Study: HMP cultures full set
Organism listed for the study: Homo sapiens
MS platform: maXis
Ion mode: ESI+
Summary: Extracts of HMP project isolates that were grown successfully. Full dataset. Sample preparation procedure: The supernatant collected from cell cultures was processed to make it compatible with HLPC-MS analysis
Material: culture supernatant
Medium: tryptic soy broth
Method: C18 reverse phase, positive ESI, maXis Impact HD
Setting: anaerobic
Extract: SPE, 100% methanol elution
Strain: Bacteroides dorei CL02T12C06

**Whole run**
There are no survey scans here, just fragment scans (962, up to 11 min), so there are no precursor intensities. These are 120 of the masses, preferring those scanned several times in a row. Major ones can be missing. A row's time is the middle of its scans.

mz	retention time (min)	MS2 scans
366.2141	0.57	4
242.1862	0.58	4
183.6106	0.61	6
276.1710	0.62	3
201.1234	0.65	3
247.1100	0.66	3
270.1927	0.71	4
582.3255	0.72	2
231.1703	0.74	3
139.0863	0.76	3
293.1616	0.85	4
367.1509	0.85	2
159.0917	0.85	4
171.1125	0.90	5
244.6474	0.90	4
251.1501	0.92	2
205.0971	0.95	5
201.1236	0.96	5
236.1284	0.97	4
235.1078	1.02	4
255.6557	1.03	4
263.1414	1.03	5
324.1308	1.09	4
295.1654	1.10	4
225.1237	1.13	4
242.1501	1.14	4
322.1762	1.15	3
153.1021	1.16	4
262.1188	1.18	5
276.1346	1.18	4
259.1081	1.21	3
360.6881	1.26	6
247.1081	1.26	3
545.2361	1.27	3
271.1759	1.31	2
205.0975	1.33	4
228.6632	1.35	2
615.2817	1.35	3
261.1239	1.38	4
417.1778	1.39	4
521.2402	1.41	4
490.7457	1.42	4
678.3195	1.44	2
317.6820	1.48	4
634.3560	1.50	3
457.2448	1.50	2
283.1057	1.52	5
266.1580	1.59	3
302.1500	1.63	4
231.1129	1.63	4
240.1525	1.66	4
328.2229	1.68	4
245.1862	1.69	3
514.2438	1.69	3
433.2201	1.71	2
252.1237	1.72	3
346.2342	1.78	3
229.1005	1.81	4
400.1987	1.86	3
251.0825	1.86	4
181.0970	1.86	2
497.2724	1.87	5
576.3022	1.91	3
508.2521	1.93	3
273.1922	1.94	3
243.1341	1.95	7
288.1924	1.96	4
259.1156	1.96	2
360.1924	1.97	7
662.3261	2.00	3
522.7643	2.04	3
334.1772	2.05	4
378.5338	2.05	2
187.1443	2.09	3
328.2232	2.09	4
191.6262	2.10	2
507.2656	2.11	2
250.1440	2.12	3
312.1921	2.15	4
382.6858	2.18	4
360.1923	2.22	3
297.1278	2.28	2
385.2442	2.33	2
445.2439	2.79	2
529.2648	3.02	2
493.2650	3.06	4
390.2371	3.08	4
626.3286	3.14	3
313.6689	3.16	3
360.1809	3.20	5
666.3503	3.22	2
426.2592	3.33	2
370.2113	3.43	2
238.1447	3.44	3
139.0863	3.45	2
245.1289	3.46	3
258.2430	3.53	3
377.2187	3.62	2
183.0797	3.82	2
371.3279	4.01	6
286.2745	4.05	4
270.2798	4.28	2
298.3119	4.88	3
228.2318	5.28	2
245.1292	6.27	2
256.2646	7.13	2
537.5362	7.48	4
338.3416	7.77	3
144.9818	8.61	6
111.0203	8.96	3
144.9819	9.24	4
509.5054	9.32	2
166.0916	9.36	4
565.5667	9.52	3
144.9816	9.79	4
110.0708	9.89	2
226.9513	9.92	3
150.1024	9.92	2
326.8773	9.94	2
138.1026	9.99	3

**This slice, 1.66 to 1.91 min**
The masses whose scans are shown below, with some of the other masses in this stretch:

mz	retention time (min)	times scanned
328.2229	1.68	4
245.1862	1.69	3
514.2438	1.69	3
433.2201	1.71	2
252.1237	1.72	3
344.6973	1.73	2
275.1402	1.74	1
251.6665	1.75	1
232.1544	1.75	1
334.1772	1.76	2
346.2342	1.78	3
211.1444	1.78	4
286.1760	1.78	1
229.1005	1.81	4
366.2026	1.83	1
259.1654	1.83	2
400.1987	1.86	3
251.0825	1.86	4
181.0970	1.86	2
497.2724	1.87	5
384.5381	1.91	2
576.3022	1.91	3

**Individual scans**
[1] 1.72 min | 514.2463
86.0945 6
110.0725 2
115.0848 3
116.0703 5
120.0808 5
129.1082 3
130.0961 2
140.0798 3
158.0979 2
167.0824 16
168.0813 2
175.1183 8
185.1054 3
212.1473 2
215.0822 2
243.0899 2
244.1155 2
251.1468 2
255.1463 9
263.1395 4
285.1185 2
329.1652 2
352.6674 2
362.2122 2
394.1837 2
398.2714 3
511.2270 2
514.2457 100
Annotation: C21H36N7O6S+; most likely C21H35N7O6S as [M+H]+. No structure assigned. This scan alone may not settle the call. Confidence 0.76.
Assigned peaks: 514.2457 C21H36N7O6S+ precursor | 398.2714 C18H36N7OS+ | 285.1185 C11H17N4O5+ | 263.1395 C14H19N2O3+ | 215.0822 C12H11N2O2+ | 185.1054 C12H13N2+ | 175.1183 C6H15N4O2+ | 168.0813 C12H10N+ | 130.0961 C5H12N3O+ | 116.0703 C5H10NO2+

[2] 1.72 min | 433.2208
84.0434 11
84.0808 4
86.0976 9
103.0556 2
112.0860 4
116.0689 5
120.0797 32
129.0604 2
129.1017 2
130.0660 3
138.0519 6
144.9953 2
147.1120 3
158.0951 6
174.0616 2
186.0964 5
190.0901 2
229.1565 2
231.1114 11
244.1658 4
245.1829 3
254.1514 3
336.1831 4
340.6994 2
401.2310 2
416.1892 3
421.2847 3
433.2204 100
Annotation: Tentative composition C20H29N6O5+. Confidence 0.58.
Candidates for C20H28N6O5 [M+H]+, with the chance of each: PyroGlu-Phe-Arg, NC(N)=NCCCC(NC(=O)C(Cc1ccccc1)NC(=O)C1CCC(=O)N1)C(=O)O 20% | not listed 80%
Assigned peaks: 433.2204 C20H29N6O5+ precursor | 416.1892 C20H26N5O5+ | 336.1831 C19H22N5O+ | 244.1658 C11H22N3O3+ | 231.1114 C13H15N2O2+ | 158.0951 C11H12N+ | 147.1120 C6H15N2O2+ | 130.0660 C9H8N+ | 129.1017 C6H13N2O+ | 112.0860 C5H10N3+ | 84.0808 C5H10N+ | 84.0434 C4H6NO+

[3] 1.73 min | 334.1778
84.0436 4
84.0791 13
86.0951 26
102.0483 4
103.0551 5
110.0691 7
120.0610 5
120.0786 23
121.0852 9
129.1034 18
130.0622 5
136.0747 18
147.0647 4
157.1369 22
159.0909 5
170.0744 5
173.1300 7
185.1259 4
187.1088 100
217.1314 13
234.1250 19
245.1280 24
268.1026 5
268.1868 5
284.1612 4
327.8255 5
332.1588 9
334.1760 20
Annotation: Tentative composition C17H24N3O4+. This scan alone may not settle the call. Confidence 0.69.
Candidates for C17H23N3O4 [M+H]+, with the chance of each: Phe-Pro-Ala, CC(NC(=O)C1CCCN1C(=O)C(N)Cc1ccccc1)C(=O)O 23% | not listed 77%
Assigned peaks: 334.1760 C17H24N3O4+ precursor | 284.1612 C13H22N3O4+ | 245.1280 C14H17N2O2+ | 234.1250 C14H18O3+• | 217.1314 C13H17N2O+ | 187.1088 C11H13N3+• | 159.0909 C10H11N2+ | 147.0647 C6H11O4+ | 136.0747 C8H10NO+ | 121.0852 C5H13O3+ | 103.0551 C8H7+ | 86.0951 C5H12N+ | 84.0436 C4H6NO+

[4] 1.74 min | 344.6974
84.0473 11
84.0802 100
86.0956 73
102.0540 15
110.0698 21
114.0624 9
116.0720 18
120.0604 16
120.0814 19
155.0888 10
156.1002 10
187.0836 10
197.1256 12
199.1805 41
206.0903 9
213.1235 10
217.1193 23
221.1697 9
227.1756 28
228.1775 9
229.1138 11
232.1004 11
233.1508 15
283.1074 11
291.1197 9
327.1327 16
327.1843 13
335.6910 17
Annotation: Low-mass fragments fit 102.0540 C4H8NO2+, 86.0956 C5H12N+, 84.0802 C5H10N+. Possible markers: 86.0956 (leucine or isoleucine immonium), 84.0802 (lysine or pipecolate immonium).

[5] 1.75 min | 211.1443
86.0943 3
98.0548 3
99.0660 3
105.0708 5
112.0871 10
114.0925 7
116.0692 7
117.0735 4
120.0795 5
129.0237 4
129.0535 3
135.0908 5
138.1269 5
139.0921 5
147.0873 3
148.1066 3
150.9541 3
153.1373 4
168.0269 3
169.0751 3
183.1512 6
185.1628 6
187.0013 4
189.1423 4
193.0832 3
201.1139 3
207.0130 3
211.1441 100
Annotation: Tentative composition C11H19N2O2+.

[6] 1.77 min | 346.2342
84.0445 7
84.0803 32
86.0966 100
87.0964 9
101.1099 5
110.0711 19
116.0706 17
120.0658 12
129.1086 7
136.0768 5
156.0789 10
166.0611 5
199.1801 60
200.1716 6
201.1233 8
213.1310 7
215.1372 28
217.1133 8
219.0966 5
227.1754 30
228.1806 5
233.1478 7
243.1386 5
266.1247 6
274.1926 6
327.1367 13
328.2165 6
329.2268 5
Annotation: C16H32N3O5+; most likely C16H31N3O5 as [M+H]+. No structure assigned. This scan alone may not settle the call. Confidence 0.93.
Assigned peaks: 274.1926 C16H24N3O+ | 233.1478 C10H21N2O4+ | 227.1754 C12H23N2O2+ | 219.0966 C8H15N2O5+ | 215.1372 C10H19N2O3+ | 201.1233 C9H17N2O3+ | 199.1801 C11H23N2O+ | 166.0611 C7H8N3O2+ | 116.0706 C5H10NO2+ | 110.0711 C5H8N3+ | 86.0966 C5H12N+ | 84.0803 C5H10N+ | 84.0445 C4H6NO+

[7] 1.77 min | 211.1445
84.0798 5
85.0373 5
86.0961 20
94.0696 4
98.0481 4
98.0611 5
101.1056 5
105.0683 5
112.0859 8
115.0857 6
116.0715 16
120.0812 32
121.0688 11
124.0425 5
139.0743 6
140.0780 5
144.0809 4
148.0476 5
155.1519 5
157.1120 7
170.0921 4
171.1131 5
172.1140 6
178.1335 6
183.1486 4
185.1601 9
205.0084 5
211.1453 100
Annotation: Tentative composition C11H19N2O2+.

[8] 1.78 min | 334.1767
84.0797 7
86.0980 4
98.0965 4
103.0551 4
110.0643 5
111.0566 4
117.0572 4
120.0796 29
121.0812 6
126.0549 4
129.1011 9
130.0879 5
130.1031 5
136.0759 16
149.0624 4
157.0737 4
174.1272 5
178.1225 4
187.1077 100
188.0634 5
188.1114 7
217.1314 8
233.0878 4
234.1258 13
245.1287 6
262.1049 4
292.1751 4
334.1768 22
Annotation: Tentative composition C17H24N3O4+. Confidence 0.60.
Candidates for C17H23N3O4 [M+H]+, with the chance of each: Phe-Pro-Ala, CC(NC(=O)C1CCCN1C(=O)C(N)Cc1ccccc1)C(=O)O 38% | NC(Cc1ccccc1)C(=O)N1CCC(C(=O)NCC(=O)O)CC1 5% | not listed 57%
Assigned peaks: 334.1768 C17H24N3O4+ precursor | 262.1049 C14H16NO4+ | 245.1287 C14H17N2O2+ | 234.1258 C14H18O3+• | 217.1314 C13H17N2O+ | 187.1077 C8H15N2O3+ | 178.1225 C11H16NO+ | 174.1272 C12H16N+ | 136.0759 C8H10NO+ | 129.1011 C6H13N2O+ | 126.0549 C6H8NO2+ | 103.0551 C8H7+ | 98.0965 C6H12N+ | 84.0797 C5H10N+

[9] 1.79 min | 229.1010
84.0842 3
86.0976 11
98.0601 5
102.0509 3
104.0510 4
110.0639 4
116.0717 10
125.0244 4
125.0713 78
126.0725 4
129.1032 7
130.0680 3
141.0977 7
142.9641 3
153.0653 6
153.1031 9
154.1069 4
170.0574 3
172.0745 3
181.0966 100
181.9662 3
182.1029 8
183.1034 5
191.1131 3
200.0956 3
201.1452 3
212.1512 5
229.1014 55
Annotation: C10H17N2O2S+; most likely C10H16N2O2S as [M+H]+. No structure assigned. This scan alone may not settle the call. Confidence 0.91.
Candidates for C10H16N2O2S [M+H]+, with the chance of each: cyclo(methionylpropyl), CSCCC1NC(=O)C2CCCN2C1=O 20% | not listed 80%
Assigned peaks: 229.1014 C10H17N2O2S+ precursor | 181.0966 C9H13N2O2+ | 153.0653 C7H9N2O2+ | 125.0713 C6H9N2O+ | 98.0601 C5H8NO+

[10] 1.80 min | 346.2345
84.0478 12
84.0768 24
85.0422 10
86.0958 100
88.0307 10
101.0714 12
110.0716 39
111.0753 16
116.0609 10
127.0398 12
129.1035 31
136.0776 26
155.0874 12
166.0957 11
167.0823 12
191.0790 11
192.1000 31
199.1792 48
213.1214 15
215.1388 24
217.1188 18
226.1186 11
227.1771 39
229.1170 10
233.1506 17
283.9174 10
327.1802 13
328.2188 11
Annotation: C16H32N3O5+; most likely C16H31N3O5 as [M+H]+. No structure assigned. This scan alone may not settle the call. Confidence 0.93.
Assigned peaks: 233.1506 C10H21N2O4+ | 229.1170 C10H17N2O4+ | 226.1186 C12H18O4+• | 217.1188 C9H17N2O4+ | 215.1388 C10H19N2O3+ | 213.1214 C10H17N2O3+ | 199.1792 C11H23N2O+ | 127.0398 C6H7O3+ | 116.0609 C9H8+• | 110.0716 C5H8N3+ | 101.0714 C4H9N2O+ | 88.0307 C7H4+• | 86.0958 C5H12N+

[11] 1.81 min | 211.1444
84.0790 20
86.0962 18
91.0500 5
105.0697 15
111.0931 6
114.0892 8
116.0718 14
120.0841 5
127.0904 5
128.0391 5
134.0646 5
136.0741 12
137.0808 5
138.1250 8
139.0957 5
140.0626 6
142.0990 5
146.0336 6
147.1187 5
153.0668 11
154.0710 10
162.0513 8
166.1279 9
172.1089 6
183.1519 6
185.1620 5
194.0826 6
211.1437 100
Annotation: Tentative composition C11H19N2O2+.

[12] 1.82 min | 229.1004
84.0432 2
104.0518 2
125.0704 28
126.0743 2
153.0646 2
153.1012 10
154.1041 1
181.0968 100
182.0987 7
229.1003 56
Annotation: Tentatively cyclo(methionylpropyl), CSCCC1NC(=O)C2CCCN2C1=O or a related isomer (C10H16N2O2S, [M+H]+). Confidence 0.60.
Assigned peaks: 229.1003 C10H17N2O2S+ precursor | 181.0968 C9H13N2O2+ | 153.1012 C8H13N2O+ | 125.0704 C6H9N2O+

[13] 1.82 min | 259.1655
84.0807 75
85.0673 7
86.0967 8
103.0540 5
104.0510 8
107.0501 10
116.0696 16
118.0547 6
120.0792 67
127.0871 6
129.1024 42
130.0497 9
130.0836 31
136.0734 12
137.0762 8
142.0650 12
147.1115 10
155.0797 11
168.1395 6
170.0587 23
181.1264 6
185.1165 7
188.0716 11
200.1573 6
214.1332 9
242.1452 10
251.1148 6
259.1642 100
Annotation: Tentative composition C12H23N2O4+. Confidence 0.58.
Candidates for C12H22N2O4 [M+H]+, with the chance of each: N6-Cyclopentyloxycarbon-yl-lysine (Cyc), NC(CCCCNC(=O)OC1CCCC1)C(=O)O 15% | not listed 85%
Assigned peaks: 259.1642 C12H23N2O4+ precursor | 185.1165 C10H17O3+ | 147.1115 C6H15N2O2+ | 142.0650 C10H8N+ | 130.0497 C5H8NO3+ | 129.1024 C6H13N2O+ | 127.0871 C6H11N2O+ | 116.0696 C5H10NO2+ | 103.0540 C8H7+ | 86.0967 C5H12N+ | 84.0807 C5H10N+

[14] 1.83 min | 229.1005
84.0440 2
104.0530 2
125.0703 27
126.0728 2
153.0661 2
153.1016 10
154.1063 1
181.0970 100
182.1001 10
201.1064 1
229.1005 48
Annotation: Tentatively cyclo(methionylpropyl), CSCCC1NC(=O)C2CCCN2C1=O or a related isomer (C10H16N2O2S, [M+H]+). Confidence 0.60.
Assigned peaks: 229.1005 C10H17N2O2S+ precursor | 181.0970 C9H13N2O2+ | 153.1016 C8H13N2O+ | 125.0703 C6H9N2O+

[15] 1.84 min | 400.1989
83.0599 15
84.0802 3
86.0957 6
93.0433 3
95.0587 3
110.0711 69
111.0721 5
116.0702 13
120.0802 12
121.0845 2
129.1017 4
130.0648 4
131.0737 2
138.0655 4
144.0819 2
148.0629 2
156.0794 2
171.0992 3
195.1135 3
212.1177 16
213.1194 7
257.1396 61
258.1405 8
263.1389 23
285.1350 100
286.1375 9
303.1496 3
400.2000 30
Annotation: Likely NC(Cc1cnc[nH]1)C(=O)NC(Cc1ccccc1)C(=O)N1CCCC1C(=O)O or a close isomer (C20H25N5O4, [M+H]+). Confidence 0.73.
Assigned peaks: 400.2000 C20H26N5O4+ precursor | 263.1389 C14H19N2O3+ | 257.1396 C14H17N4O+ | 212.1177 C13H14N3+ | 138.0655 C6H8N3O+ | 130.0648 C9H8N+ | 116.0702 C5H10NO2+ | 110.0711 C5H8N3+ | 86.0957 C5H12N+ | 83.0599 C4H7N2+

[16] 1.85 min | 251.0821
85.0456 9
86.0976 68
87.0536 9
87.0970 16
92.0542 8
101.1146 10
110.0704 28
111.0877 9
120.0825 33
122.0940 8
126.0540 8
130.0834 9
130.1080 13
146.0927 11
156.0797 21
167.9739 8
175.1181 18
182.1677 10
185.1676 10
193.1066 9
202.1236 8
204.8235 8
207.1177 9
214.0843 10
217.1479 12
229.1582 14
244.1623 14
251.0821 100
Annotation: Appears at about the same time as scan 12, and the two masses fit one molecule, C10H16N2O2S, as [M+H]+ there and [M+Na]+ here. So this ion is probably C10H16N2NaO2S+.

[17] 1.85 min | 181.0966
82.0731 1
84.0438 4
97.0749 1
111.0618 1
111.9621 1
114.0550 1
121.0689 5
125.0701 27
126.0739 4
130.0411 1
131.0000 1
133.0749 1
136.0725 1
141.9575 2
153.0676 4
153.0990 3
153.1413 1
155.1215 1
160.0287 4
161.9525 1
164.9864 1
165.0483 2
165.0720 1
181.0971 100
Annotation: Ion formula C9H13N2O2+; adduct and structure open. This scan alone may not settle the call. Confidence 0.96.
Assigned peaks: 181.0971 C9H13N2O2+ precursor | 133.0749 C8H9N2+ | 125.0701 C6H9N2O+ | 114.0550 C5H8NO2+ | 97.0749 C5H9N2+ | 84.0438 C4H6NO+

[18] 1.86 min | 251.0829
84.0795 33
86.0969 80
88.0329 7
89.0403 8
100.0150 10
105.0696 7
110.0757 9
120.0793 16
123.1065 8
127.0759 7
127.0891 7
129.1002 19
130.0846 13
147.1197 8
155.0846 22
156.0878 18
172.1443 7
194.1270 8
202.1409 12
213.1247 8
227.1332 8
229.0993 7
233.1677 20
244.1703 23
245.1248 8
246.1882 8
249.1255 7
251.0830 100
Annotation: Elutes with scan 12, and the two masses fit one molecule, C10H16N2O2S, as [M+H]+ there and [M+Na]+ here. So this ion is probably C10H16N2NaO2S+.
Assigned peaks: 251.0830 C10H16N2NaO2S+ precursor | 127.0759 C7H11O2+ | 105.0696 C8H9+ | 100.0150 C5H3NNa+ | 86.0969 C5H12N+ | 84.0795 C5H10N+

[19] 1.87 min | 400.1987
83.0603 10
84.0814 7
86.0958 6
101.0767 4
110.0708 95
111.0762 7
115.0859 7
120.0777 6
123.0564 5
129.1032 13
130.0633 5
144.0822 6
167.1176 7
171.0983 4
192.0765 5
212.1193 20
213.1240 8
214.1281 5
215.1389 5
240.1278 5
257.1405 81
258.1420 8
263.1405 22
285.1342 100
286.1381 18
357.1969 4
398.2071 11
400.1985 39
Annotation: Likely NC(Cc1cnc[nH]1)C(=O)NC(Cc1ccccc1)C(=O)N1CCCC1C(=O)O or a close isomer (C20H25N5O4, [M+H]+). Confidence 0.72.
Assigned peaks: 400.1985 C20H26N5O4+ precursor | 285.1342 C15H17N4O2+ | 215.1389 C10H19N2O3+ | 214.1281 C8H16N5O2+ | 212.1193 C15H16O+• | 192.0765 C9H10N3O2+ | 167.1176 C9H15N2O+ | 115.0859 C5H11N2O+ | 110.0708 C5H8N3+ | 86.0958 C5H12N+ | 84.0814 C5H10N+ | 83.0603 C4H7N2+

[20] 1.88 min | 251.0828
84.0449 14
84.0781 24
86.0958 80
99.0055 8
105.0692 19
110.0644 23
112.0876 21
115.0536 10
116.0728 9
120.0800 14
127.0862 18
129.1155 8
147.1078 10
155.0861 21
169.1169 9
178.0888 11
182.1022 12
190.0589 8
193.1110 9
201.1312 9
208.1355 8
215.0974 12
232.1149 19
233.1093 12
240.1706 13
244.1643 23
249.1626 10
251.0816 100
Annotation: Elutes with scan 12, and the two masses fit one molecule, C10H16N2O2S, as [M+H]+ there and [M+Na]+ here. So this ion is probably C10H16N2NaO2S+.

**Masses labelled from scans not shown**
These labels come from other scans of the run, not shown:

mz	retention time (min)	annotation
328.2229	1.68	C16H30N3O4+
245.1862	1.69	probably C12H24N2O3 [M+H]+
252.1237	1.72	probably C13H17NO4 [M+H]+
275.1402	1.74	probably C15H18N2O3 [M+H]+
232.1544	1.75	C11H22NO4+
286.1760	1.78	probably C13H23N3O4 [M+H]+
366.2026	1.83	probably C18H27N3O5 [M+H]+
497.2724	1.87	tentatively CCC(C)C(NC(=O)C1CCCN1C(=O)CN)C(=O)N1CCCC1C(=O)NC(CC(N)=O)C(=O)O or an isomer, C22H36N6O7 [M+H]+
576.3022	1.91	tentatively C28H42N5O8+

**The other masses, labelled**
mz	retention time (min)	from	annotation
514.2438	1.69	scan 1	probably C21H35N7O6S [M+H]+
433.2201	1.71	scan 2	tentatively C20H29N6O5+
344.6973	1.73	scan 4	unknown
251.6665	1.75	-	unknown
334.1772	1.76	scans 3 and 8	tentatively C17H24N3O4+
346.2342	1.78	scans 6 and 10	probably C16H31N3O5 [M+H]+
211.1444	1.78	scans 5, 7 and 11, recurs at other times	tentatively C11H19N2O2+ (perhaps background, or a peak's tail)
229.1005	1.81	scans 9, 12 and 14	tentatively cyclo(methionylpropyl) or an isomer, C10H16N2O2S [M+H]+
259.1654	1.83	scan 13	tentatively C12H23N2O4+
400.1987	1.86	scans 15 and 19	likely NC(Cc1cnc[nH]1)C(=O)NC(Cc1ccccc1)C(=O)N1CCCC1C(=O)O or an isomer, C20H25N5O4 [M+H]+
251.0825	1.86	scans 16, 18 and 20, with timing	probably [M+Na]+ of the molecule that gives 229.1005 (tentatively cyclo(methionylpropyl) or an isomer)
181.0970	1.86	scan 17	probably C9H13N2O2+
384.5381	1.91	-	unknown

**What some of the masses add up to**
- At 1.81 min, 2 masses probably come from one molecule, tentatively cyclo(methionylpropyl) or an isomer (C10H16N2O2S): 229.1005 [M+H]+ and 251.0825 [M+Na]+.